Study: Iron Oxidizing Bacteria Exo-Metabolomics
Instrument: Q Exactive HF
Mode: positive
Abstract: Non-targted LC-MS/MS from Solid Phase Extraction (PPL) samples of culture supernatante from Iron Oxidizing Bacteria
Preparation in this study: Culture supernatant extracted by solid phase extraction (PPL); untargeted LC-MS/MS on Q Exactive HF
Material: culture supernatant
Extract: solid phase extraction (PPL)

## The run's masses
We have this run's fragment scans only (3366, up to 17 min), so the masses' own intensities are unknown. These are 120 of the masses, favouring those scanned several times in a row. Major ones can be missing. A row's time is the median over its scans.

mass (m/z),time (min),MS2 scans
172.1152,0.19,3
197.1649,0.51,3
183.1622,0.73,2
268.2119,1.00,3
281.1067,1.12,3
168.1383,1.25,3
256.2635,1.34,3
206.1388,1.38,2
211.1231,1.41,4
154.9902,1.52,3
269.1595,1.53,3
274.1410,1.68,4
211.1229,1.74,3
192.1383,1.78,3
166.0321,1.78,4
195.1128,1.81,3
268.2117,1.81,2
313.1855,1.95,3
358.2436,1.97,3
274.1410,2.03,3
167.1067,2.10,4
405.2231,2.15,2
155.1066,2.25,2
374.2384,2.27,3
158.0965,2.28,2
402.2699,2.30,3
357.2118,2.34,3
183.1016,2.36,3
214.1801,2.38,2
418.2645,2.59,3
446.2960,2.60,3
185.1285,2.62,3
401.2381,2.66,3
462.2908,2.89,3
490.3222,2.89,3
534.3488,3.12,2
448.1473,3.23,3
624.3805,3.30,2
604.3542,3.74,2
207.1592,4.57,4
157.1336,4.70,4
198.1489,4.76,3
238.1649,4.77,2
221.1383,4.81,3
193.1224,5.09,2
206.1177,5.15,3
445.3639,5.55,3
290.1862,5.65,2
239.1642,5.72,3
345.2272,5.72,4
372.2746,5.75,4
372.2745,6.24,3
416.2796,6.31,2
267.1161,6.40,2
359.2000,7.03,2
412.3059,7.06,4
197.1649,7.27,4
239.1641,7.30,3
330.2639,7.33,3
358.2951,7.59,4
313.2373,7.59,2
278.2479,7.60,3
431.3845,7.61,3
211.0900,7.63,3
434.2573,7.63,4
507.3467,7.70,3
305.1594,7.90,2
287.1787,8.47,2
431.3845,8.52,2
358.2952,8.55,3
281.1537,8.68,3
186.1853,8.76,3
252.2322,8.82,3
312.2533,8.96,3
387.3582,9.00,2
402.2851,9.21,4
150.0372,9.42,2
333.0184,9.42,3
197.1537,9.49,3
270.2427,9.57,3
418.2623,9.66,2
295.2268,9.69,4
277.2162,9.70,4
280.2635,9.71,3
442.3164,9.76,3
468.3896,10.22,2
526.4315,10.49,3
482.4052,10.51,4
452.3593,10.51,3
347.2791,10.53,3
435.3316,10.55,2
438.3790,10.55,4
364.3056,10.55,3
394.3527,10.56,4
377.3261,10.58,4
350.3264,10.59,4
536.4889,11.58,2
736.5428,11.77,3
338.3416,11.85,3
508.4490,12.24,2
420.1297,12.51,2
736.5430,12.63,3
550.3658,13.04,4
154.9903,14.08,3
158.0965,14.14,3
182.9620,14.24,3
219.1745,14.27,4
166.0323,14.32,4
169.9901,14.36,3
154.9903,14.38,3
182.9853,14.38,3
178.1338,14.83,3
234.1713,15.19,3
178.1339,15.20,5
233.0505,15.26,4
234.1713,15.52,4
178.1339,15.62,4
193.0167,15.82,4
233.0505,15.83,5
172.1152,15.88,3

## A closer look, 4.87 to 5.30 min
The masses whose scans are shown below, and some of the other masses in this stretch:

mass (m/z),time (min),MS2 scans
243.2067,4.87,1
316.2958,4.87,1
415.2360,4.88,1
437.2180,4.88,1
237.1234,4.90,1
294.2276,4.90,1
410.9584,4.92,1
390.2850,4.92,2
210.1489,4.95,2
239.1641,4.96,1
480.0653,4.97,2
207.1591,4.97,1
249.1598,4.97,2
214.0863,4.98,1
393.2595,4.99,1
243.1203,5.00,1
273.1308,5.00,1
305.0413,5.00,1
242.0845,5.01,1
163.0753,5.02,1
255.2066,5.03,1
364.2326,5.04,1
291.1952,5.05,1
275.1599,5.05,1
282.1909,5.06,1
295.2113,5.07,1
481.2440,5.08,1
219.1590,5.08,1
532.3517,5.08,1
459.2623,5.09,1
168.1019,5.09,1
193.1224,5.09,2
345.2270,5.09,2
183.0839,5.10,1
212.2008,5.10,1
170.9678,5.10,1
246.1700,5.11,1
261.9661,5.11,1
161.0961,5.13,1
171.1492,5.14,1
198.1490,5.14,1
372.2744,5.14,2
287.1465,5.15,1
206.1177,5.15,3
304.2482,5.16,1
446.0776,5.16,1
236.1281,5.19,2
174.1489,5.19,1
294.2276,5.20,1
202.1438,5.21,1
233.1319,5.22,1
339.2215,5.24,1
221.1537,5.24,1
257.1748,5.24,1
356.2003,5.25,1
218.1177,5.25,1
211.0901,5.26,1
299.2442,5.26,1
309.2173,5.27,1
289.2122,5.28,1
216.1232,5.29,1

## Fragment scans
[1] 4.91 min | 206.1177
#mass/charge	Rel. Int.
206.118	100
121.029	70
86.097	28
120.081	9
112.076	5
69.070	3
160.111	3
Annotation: C12H16NO2+; most likely C12H15NO2 as [M+H]+. No structure assigned.
Assigned peaks: 69.070 C5H9+ | 86.097 C5H12N+ | 112.076 C6H10NO+ (loss of C6H6O) | 120.081 C8H10N+ (loss of C4H6O2) | 121.029 C7H5O2+ (loss of C5H11N) | 206.118 precursor
Possible structures for C12H15NO2 [M+H]+ (probability): (2-hydroxyphenyl)-piperidin-1-ylmethanone, O=C(c1ccccc1O)N1CCCCC1 0.36 | none of these 0.64

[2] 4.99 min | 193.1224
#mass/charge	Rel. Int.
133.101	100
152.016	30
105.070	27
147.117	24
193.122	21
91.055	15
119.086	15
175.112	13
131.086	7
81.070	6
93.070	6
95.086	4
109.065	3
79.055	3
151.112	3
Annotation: [M+H-H2O]+ of C12H18O3, probably Jasmonic acid, CCC=CCC1C(=O)CCC1CC(=O)O.
Assigned peaks: 81.070 C6H9+ | 91.055 C7H7+ | 93.070 C7H9+ | 95.086 C7H11+ (loss of C5H6O2) | 105.070 C8H9+ (loss of C4H8O2) | 119.086 C9H11+ (loss of C3H6O2) | 131.086 C10H11+ (loss of C2H6O2) | 133.101 C10H13+ (loss of C2H4O2) | 147.117 C11H15+ (loss of CH2O2) | 175.112 C12H15O+ (loss of H2O) | 193.122 precursor
Possible structures for C12H18O3 [M+H-H2O]+ (probability): Jasmonic acid, CCC=CCC1C(=O)CCC1CC(=O)O 0.74 | none of these 0.26

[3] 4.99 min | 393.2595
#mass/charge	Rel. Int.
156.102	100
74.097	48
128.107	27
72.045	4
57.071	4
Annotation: Tentative formulas, best first: C18H37N2O7+ 0.54. Under C18H37N2O7+: assigned ions: 156.102 C8H14NO2+, 128.107 C7H14NO+, 74.097 C4H12N+, 72.045 C3H6NO+.

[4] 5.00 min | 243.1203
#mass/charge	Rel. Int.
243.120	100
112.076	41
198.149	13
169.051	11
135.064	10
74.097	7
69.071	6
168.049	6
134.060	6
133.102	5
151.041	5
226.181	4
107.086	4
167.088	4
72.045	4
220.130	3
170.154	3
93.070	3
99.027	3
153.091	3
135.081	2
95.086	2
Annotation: Ion formula C10H20NaO5+; adduct and structure open. This ion alone may not settle the call.

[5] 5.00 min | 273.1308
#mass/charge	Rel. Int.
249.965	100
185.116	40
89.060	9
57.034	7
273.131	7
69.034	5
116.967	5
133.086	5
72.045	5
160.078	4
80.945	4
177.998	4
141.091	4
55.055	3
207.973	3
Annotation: By mass alone: 89.060 C4H9O2+, 69.034 C4H5O+.

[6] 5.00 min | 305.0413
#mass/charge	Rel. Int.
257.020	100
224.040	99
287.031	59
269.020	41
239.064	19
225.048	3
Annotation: C14H13N2O2S2+; most likely C14H12N2O2S2 as [M+H]+. No structure assigned.
Assigned peaks: 224.040 C13H8N2S+• | 239.064 C14H11N2S+ (loss of H2O2S) | 257.020 C13H9N2S2+ (loss of CH4O2) | 269.020 C14H9N2S2+ (loss of 2 H2O) | 287.031 C14H11N2OS2+ (loss of H2O)
Possible structures for C14H12N2O2S2 [M+H]+ (probability): [7-(hydroxymethylsulfanyl)phenazin-2-yl]sulfanylmethanol, OCSc1ccc2nc3cc(SCO)ccc3nc2c1 0.24 | none of these 0.76

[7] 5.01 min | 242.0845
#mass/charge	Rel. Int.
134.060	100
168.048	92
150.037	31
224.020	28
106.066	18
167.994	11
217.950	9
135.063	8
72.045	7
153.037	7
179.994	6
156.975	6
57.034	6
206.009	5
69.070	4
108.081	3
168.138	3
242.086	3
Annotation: Ion formula probably C11H16NO3S+.
Assigned peaks: 57.034 C3H5O+ | 69.070 C5H9+ | 72.045 C3H6NO+ | 106.066 C7H8N+ | 134.060 C8H8NO+ | 150.037 C8H8NS+ (loss of C3H8O3) | 153.037 C8H9OS+ (loss of C3H7NO2) | 168.048 C8H10NOS+ (loss of C3H6O2) | 242.086 precursor
Possible structures for C11H15NO3S [M+H]+ (probability): CCC(=O)OCc1c(CS)cnc(C)c1O (in silico) 0.08 | Methoxycarboxylic acid 42, COC(CC(=O)O)C(C)=Cc1csc(C)n1 0.03 | none of these 0.89

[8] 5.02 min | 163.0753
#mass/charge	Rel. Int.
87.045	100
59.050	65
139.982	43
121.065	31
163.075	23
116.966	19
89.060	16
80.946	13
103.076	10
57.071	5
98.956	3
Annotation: Ion formula C10H11O2+; adduct and structure open.
Assigned peaks: 59.050 C3H7O+ | 87.045 C4H7O2+ (loss of C6H4) | 121.065 C8H9O+ (loss of C2H2O) | 163.075 precursor

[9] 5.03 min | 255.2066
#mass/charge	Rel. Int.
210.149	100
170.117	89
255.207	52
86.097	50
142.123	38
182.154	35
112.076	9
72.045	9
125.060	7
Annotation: Ion formula C14H27N2O2+; adduct and structure open.
Assigned peaks: 72.045 C3H6NO+ | 86.097 C5H12N+ | 112.076 C6H10NO+ | 125.060 C7H9O2+ | 142.123 C8H16NO+ | 170.117 C9H16NO2+ (loss of C5H11N) | 182.154 C11H20NO+ (loss of C3H7NO) | 210.149 C12H20NO2+ (loss of C2H7N) | 255.207 precursor

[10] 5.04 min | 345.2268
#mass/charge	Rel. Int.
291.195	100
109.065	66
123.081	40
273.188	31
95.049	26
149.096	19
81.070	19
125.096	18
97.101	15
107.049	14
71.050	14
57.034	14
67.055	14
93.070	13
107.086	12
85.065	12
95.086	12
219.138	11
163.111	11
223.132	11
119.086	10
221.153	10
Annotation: C18H33O6+; most likely C18H32O6 as [M+H]+. No structure assigned.
Assigned peaks: 57.034 C3H5O+ | 67.055 C5H7+ | 71.050 C4H7O+ | 81.070 C6H9+ | 85.065 C5H9O+ | 93.070 C7H9+ | 95.049 C6H7O+ | 95.086 C7H11+ | 97.101 C7H13+ | 107.049 C7H7O+ | 107.086 C8H11+ | 109.065 C7H9O+ | 119.086 C9H11+ | 123.081 C8H11O+ | 125.096 C8H13O+ | 149.096 C10H13O+ | 163.111 C11H15O+ | 291.195 C18H27O3+ (loss of 3 H2O)
Possible structures for C18H32O6 [M+H]+ (probability): delta14-9-PhytoF, CCC(O)C=CC(O)C1CC(O)C(CCCCCCCC(=O)O)O1 0.08 | FA 18:2+4O, CCC(O)C1CC(O)C(C=CC(O)CCCCCCCC(=O)O)O1 0.05 | delta14-10-PhytoF, CCC(O)C=CC1OC(C(O)CCCCCCCC(=O)O)CC1O 0.04 | none of these 0.83

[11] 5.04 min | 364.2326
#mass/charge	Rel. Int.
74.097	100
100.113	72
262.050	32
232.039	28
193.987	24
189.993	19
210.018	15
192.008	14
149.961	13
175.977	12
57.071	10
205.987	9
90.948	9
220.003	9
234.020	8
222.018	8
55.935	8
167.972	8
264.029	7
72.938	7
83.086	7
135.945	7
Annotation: By mass alone: 100.113 C6H14N+, 83.086 C6H11+, 74.097 C4H12N+.

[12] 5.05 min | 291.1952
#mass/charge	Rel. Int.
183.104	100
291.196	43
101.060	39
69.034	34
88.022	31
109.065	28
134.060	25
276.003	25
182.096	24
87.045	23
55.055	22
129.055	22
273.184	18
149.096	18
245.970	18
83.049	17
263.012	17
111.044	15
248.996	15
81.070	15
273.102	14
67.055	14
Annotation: Ion formula probably C18H27O3+.

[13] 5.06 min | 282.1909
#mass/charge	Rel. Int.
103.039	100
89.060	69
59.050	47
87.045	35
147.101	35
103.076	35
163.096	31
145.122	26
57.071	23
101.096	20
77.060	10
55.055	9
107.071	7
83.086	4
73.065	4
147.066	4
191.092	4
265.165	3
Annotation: C12H28NO6+; most likely C12H24O6 as [M+NH4]+. No structure assigned. Likely class: Carboxylic acids and derivatives.
Assigned peaks: 55.055 C4H7+ | 57.071 C4H9+ | 59.050 C3H7O+ | 73.065 C4H9O+ | 77.060 C3H9O2+ | 83.086 C6H11+ | 87.045 C4H7O2+ | 89.060 C4H9O2+ | 101.096 C6H13O+ | 103.039 C4H7O3+ | 103.076 C5H11O2+ | 107.071 C4H11O3+ | 145.122 C8H17O2+ | 147.101 C7H15O3+ | 163.096 C7H15O4+
Possible structures for C12H24O6 [M+NH4]+ (probability): 2-[2-[2-(2-butoxyethoxy)ethoxy]ethoxy]acetic acid, CCCCOCCOCCOCCOCC(=O)O 0.51 | none of these 0.49

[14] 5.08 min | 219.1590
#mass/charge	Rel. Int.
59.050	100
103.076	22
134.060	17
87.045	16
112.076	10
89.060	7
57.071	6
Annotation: Ion formula C11H23O4+; adduct and structure open.
Assigned peaks: 57.071 C4H9+ | 59.050 C3H7O+ | 87.045 C4H7O2+ | 89.060 C4H9O2+ | 103.076 C5H11O2+

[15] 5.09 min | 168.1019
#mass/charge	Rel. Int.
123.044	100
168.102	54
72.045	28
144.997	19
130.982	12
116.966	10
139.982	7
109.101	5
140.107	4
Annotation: Ion formula C9H14NO2+; adduct and structure open.
Assigned peaks: 72.045 C3H6NO+ (loss of C6H8O) | 109.101 C8H13+ (loss of CHNO2) | 123.044 C7H7O2+ (loss of C2H7N) | 168.102 precursor

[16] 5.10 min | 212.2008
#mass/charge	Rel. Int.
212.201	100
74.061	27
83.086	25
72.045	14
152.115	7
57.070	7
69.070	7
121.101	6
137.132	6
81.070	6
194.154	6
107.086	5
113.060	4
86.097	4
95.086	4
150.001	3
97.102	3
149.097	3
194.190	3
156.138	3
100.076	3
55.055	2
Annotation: C13H26NO+; most likely C13H25NO as [M+H]+. No structure assigned.
Assigned peaks: 55.055 C4H7+ | 57.070 C4H9+ | 69.070 C5H9+ | 72.045 C3H6NO+ | 74.061 C3H8NO+ | 81.070 C6H9+ | 83.086 C6H11+ | 86.097 C5H12N+ | 95.086 C7H11+ | 97.102 C7H13+ | 100.076 C5H10NO+ | 107.086 C8H11+ | 137.132 C10H17+ (loss of C3H9NO) | 156.138 C9H18NO+ (loss of C4H8) | 212.201 precursor

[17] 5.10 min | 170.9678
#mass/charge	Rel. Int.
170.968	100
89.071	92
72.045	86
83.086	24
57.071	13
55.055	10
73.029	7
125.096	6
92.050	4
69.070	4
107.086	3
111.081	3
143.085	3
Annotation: Unassigned.

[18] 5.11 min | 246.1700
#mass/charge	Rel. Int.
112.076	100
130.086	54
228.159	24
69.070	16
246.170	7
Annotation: Ion formula C12H24NO4+; adduct and structure open. Likely class: Piperidines.
Assigned peaks: 69.070 C5H9+ | 112.076 C6H10NO+ | 130.086 C6H12NO2+ | 228.159 C12H22NO3+ (loss of H2O) | 246.170 precursor

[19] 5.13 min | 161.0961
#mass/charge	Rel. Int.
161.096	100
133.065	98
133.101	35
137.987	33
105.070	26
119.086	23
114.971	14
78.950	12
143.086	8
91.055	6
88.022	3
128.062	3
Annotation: Ion formula C11H13O+; adduct and structure open.
Assigned peaks: 91.055 C7H7+ (loss of C4H6O) | 105.070 C8H9+ (loss of C3H4O) | 119.086 C9H11+ (loss of C2H2O) | 133.065 C9H9O+ (loss of C2H4) | 133.101 C10H13+ (loss of CO) | 143.086 C11H11+ (loss of H2O) | 161.096 precursor
Possible structures for C11H14O2 [M+H-H2O]+ (probability): 3-(4-ethylphenyl)propanoic Acid, CCc1ccc(CCC(=O)O)cc1 0.05 | Ethyl 3-phenylpropionate, CCOC(=O)CCc1ccccc1 0.05 | none of these 0.90

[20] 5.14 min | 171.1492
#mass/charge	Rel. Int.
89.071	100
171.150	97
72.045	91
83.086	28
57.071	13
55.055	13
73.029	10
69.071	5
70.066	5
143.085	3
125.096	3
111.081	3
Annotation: C9H19N2O+; most likely C9H18N2O as [M+H]+. No structure assigned.
Assigned peaks: 55.055 C4H7+ | 57.071 C4H9+ | 69.071 C5H9+ | 70.066 C4H8N+ | 72.045 C3H6NO+ (loss of C6H13N) | 83.086 C6H11+ (loss of C3H8N2O) | 89.071 C3H9N2O+ (loss of C6H10) | 171.150 precursor
Possible structures for C9H18N2O [M+H]+ (probability): 3-Cyclohexyl-1,1-dimethylurea, CN(C)C(=O)NC1CCCCC1 0.49 | none of these 0.51

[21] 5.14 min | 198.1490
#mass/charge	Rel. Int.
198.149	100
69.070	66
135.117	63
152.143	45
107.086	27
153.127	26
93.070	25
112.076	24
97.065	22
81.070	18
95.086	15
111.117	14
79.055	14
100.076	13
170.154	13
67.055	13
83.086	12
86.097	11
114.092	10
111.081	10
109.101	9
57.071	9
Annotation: Ion formula C11H20NO2+; adduct and structure open.
Assigned peaks: 57.071 C4H9+ | 67.055 C5H7+ | 69.070 C5H9+ | 79.055 C6H7+ | 81.070 C6H9+ | 83.086 C6H11+ | 86.097 C5H12N+ | 93.070 C7H9+ | 95.086 C7H11+ | 97.065 C6H9O+ | 100.076 C5H10NO+ (loss of C6H10O) | 107.086 C8H11+ (loss of C3H9NO2) | 109.101 C8H13+ (loss of C3H7NO2) | 111.081 C7H11O+ (loss of C4H9NO) | 111.117 C8H15+ (loss of C3H5NO2) | 112.076 C6H10NO+ (loss of C5H10O) | 114.092 C6H12NO+ (loss of C5H8O) | 135.117 C10H15+ (loss of CH5NO2) | 152.143 C10H18N+ (loss of CH2O2) | 153.127 C10H17O+ (loss of CH3NO) | 170.154 C10H20NO+ (loss of CO) | 198.149 precursor

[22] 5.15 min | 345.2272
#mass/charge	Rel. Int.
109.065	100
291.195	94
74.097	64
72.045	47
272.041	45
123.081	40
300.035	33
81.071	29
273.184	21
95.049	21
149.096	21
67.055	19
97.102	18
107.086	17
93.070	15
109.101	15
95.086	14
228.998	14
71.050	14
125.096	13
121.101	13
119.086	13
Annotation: Tentatively delta14-9-PhytoF, CCC(O)C=CC(O)C1CC(O)C(CCCCCCCC(=O)O)O1 or a related isomer (C18H32O6, [M+H]+).
Assigned peaks: 67.055 C5H7+ | 71.050 C4H7O+ | 81.071 C6H9+ | 93.070 C7H9+ | 95.049 C6H7O+ | 95.086 C7H11+ | 97.102 C7H13+ | 107.086 C8H11+ | 109.065 C7H9O+ | 109.101 C8H13+ | 119.086 C9H11+ | 121.101 C9H13+ | 123.081 C8H11O+ | 125.096 C8H13O+ | 149.096 C10H13O+ | 291.195 C18H27O3+ (loss of 3 H2O)
Possible structures for C18H32O6 [M+H]+ (probability): delta14-9-PhytoF, CCC(O)C=CC(O)C1CC(O)C(CCCCCCCC(=O)O)O1 0.06 | delta14-10-PhytoF, CCC(O)C=CC1OC(C(O)CCCCCCCC(=O)O)CC1O 0.05 | FA 18:2+4O, CCC(O)C1CC(O)C(C=CC(O)CCCCCCCC(=O)O)O1 0.04 | delta10-13-PhytoF, CCC1OC(C(O)C=CC(O)CCCCCCCC(=O)O)CC1O 0.03 | none of these 0.82

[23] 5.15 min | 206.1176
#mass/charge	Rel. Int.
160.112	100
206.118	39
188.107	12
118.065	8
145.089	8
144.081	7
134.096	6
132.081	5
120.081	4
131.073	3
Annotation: C12H16NO2+; most likely C12H15NO2 as [M+H]+. No structure assigned.
Assigned peaks: 118.065 C8H8N+ (loss of C4H8O2) | 120.081 C8H10N+ (loss of C4H6O2) | 132.081 C9H10N+ (loss of C3H6O2) | 134.096 C9H12N+ (loss of C3H4O2) | 144.081 C10H10N+ (loss of C2H6O2) | 160.112 C11H14N+ (loss of CH2O2) | 188.107 C12H14NO+ (loss of H2O) | 206.118 precursor

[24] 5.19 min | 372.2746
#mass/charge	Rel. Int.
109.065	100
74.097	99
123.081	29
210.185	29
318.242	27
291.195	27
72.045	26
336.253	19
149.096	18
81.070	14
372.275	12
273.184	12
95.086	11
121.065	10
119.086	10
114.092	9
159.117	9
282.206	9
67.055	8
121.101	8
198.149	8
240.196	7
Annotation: C20H38NO5+; most likely C20H37NO5 as [M+H]+. No structure assigned.
Assigned peaks: 67.055 C5H7+ | 72.045 C3H6NO+ | 74.097 C4H12N+ | 81.070 C6H9+ | 95.086 C7H11+ | 109.065 C7H9O+ | 114.092 C6H12NO+ | 119.086 C9H11+ | 121.065 C8H9O+ | 121.101 C9H13+ | 123.081 C8H11O+ | 149.096 C10H13O+ | 159.117 C12H15+ | 198.149 C11H20NO2+ | 210.185 C13H24NO+ | 240.196 C14H26NO2+ | 291.195 C18H27O3+ | 372.275 precursor

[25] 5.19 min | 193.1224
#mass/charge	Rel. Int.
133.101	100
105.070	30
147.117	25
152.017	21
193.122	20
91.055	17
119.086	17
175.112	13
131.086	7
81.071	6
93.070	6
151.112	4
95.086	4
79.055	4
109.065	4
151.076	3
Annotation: Ion formula C12H17O2+; adduct and structure open.
Assigned peaks: 81.071 C6H9+ | 91.055 C7H7+ | 93.070 C7H9+ | 105.070 C8H9+ (loss of C4H8O2) | 119.086 C9H11+ (loss of C3H6O2) | 131.086 C10H11+ (loss of C2H6O2) | 133.101 C10H13+ (loss of C2H4O2) | 147.117 C11H15+ (loss of CH2O2) | 175.112 C12H15O+ (loss of H2O) | 193.122 precursor

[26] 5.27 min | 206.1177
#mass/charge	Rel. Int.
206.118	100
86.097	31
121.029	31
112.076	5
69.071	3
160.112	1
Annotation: C12H16NO2+; most likely C12H15NO2 as [M+H]+. No structure assigned.
Assigned peaks: 69.071 C5H9+ | 86.097 C5H12N+ | 112.076 C6H10NO+ (loss of C6H6O) | 121.029 C7H5O2+ (loss of C5H11N) | 160.112 C11H14N+ (loss of CH2O2) | 206.118 precursor
Possible structures for C12H15NO2 [M+H]+ (probability): (2-hydroxyphenyl)-piperidin-1-ylmethanone, O=C(c1ccccc1O)N1CCCCC1 0.36 | none of these 0.64

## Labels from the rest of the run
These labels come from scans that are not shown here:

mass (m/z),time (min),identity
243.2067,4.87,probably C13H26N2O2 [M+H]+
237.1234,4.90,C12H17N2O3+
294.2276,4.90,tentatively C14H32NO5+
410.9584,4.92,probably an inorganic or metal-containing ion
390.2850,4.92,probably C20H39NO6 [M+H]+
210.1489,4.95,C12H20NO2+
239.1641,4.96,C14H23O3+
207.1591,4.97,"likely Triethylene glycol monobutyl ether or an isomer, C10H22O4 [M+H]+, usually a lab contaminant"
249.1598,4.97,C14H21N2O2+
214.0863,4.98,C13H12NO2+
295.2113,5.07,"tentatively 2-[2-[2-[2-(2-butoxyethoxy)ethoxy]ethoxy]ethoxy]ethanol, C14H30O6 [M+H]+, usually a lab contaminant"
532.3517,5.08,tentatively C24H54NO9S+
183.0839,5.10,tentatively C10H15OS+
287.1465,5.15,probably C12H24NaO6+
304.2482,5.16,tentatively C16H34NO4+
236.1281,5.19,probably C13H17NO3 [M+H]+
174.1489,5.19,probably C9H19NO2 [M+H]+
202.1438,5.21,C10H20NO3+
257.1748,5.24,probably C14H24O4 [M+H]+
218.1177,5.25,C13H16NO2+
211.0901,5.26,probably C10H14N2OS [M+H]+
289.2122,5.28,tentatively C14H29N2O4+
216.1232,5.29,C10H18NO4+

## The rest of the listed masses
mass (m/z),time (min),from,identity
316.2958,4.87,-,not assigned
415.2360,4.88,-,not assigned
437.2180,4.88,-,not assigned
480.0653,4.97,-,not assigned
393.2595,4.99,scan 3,not assigned
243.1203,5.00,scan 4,probably C10H20NaO5+
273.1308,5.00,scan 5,not assigned
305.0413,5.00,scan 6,probably C14H12N2O2S2 [M+H]+
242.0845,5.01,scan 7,tentatively C11H16NO3S+
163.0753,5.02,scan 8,C10H11O2+
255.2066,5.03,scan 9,C14H27N2O2+
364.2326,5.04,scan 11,not assigned
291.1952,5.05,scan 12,tentatively C18H27O3+
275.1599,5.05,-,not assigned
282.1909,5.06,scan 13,probably C12H24O6 [M+NH4]+
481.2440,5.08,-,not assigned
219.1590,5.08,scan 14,C11H23O4+
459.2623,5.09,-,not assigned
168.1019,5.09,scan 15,C9H14NO2+
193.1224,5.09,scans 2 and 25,"likely Jasmonic acid, C12H18O3 [M+H-H2O]+"
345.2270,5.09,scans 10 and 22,"tentatively delta14-9-PhytoF or an isomer, C18H32O6 [M+H]+"
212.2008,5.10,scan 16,probably C13H25NO [M+H]+
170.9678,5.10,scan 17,not assigned
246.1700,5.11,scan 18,C12H24NO4+
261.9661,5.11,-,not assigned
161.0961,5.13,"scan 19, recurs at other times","C11H13O+ (perhaps background, or a peak's tail)"
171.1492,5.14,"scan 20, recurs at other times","probably C9H18N2O [M+H]+ (perhaps background, or a peak's tail)"
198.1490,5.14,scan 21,C11H20NO2+
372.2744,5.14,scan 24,probably C20H37NO5 [M+H]+
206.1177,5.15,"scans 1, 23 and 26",probably C12H15NO2 [M+H]+
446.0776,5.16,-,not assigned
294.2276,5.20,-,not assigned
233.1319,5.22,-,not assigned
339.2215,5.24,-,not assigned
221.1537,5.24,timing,probably [M+H-2H2O]+ of the molecule that gives 257.1748 (C14H24O4)
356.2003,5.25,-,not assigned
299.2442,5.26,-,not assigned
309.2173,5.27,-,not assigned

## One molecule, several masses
- At 5.24 min, 2 masses probably come from one molecule, C14H24O4: 257.1748 [M+H]+ and 221.1537 [M+H-2H2O]+.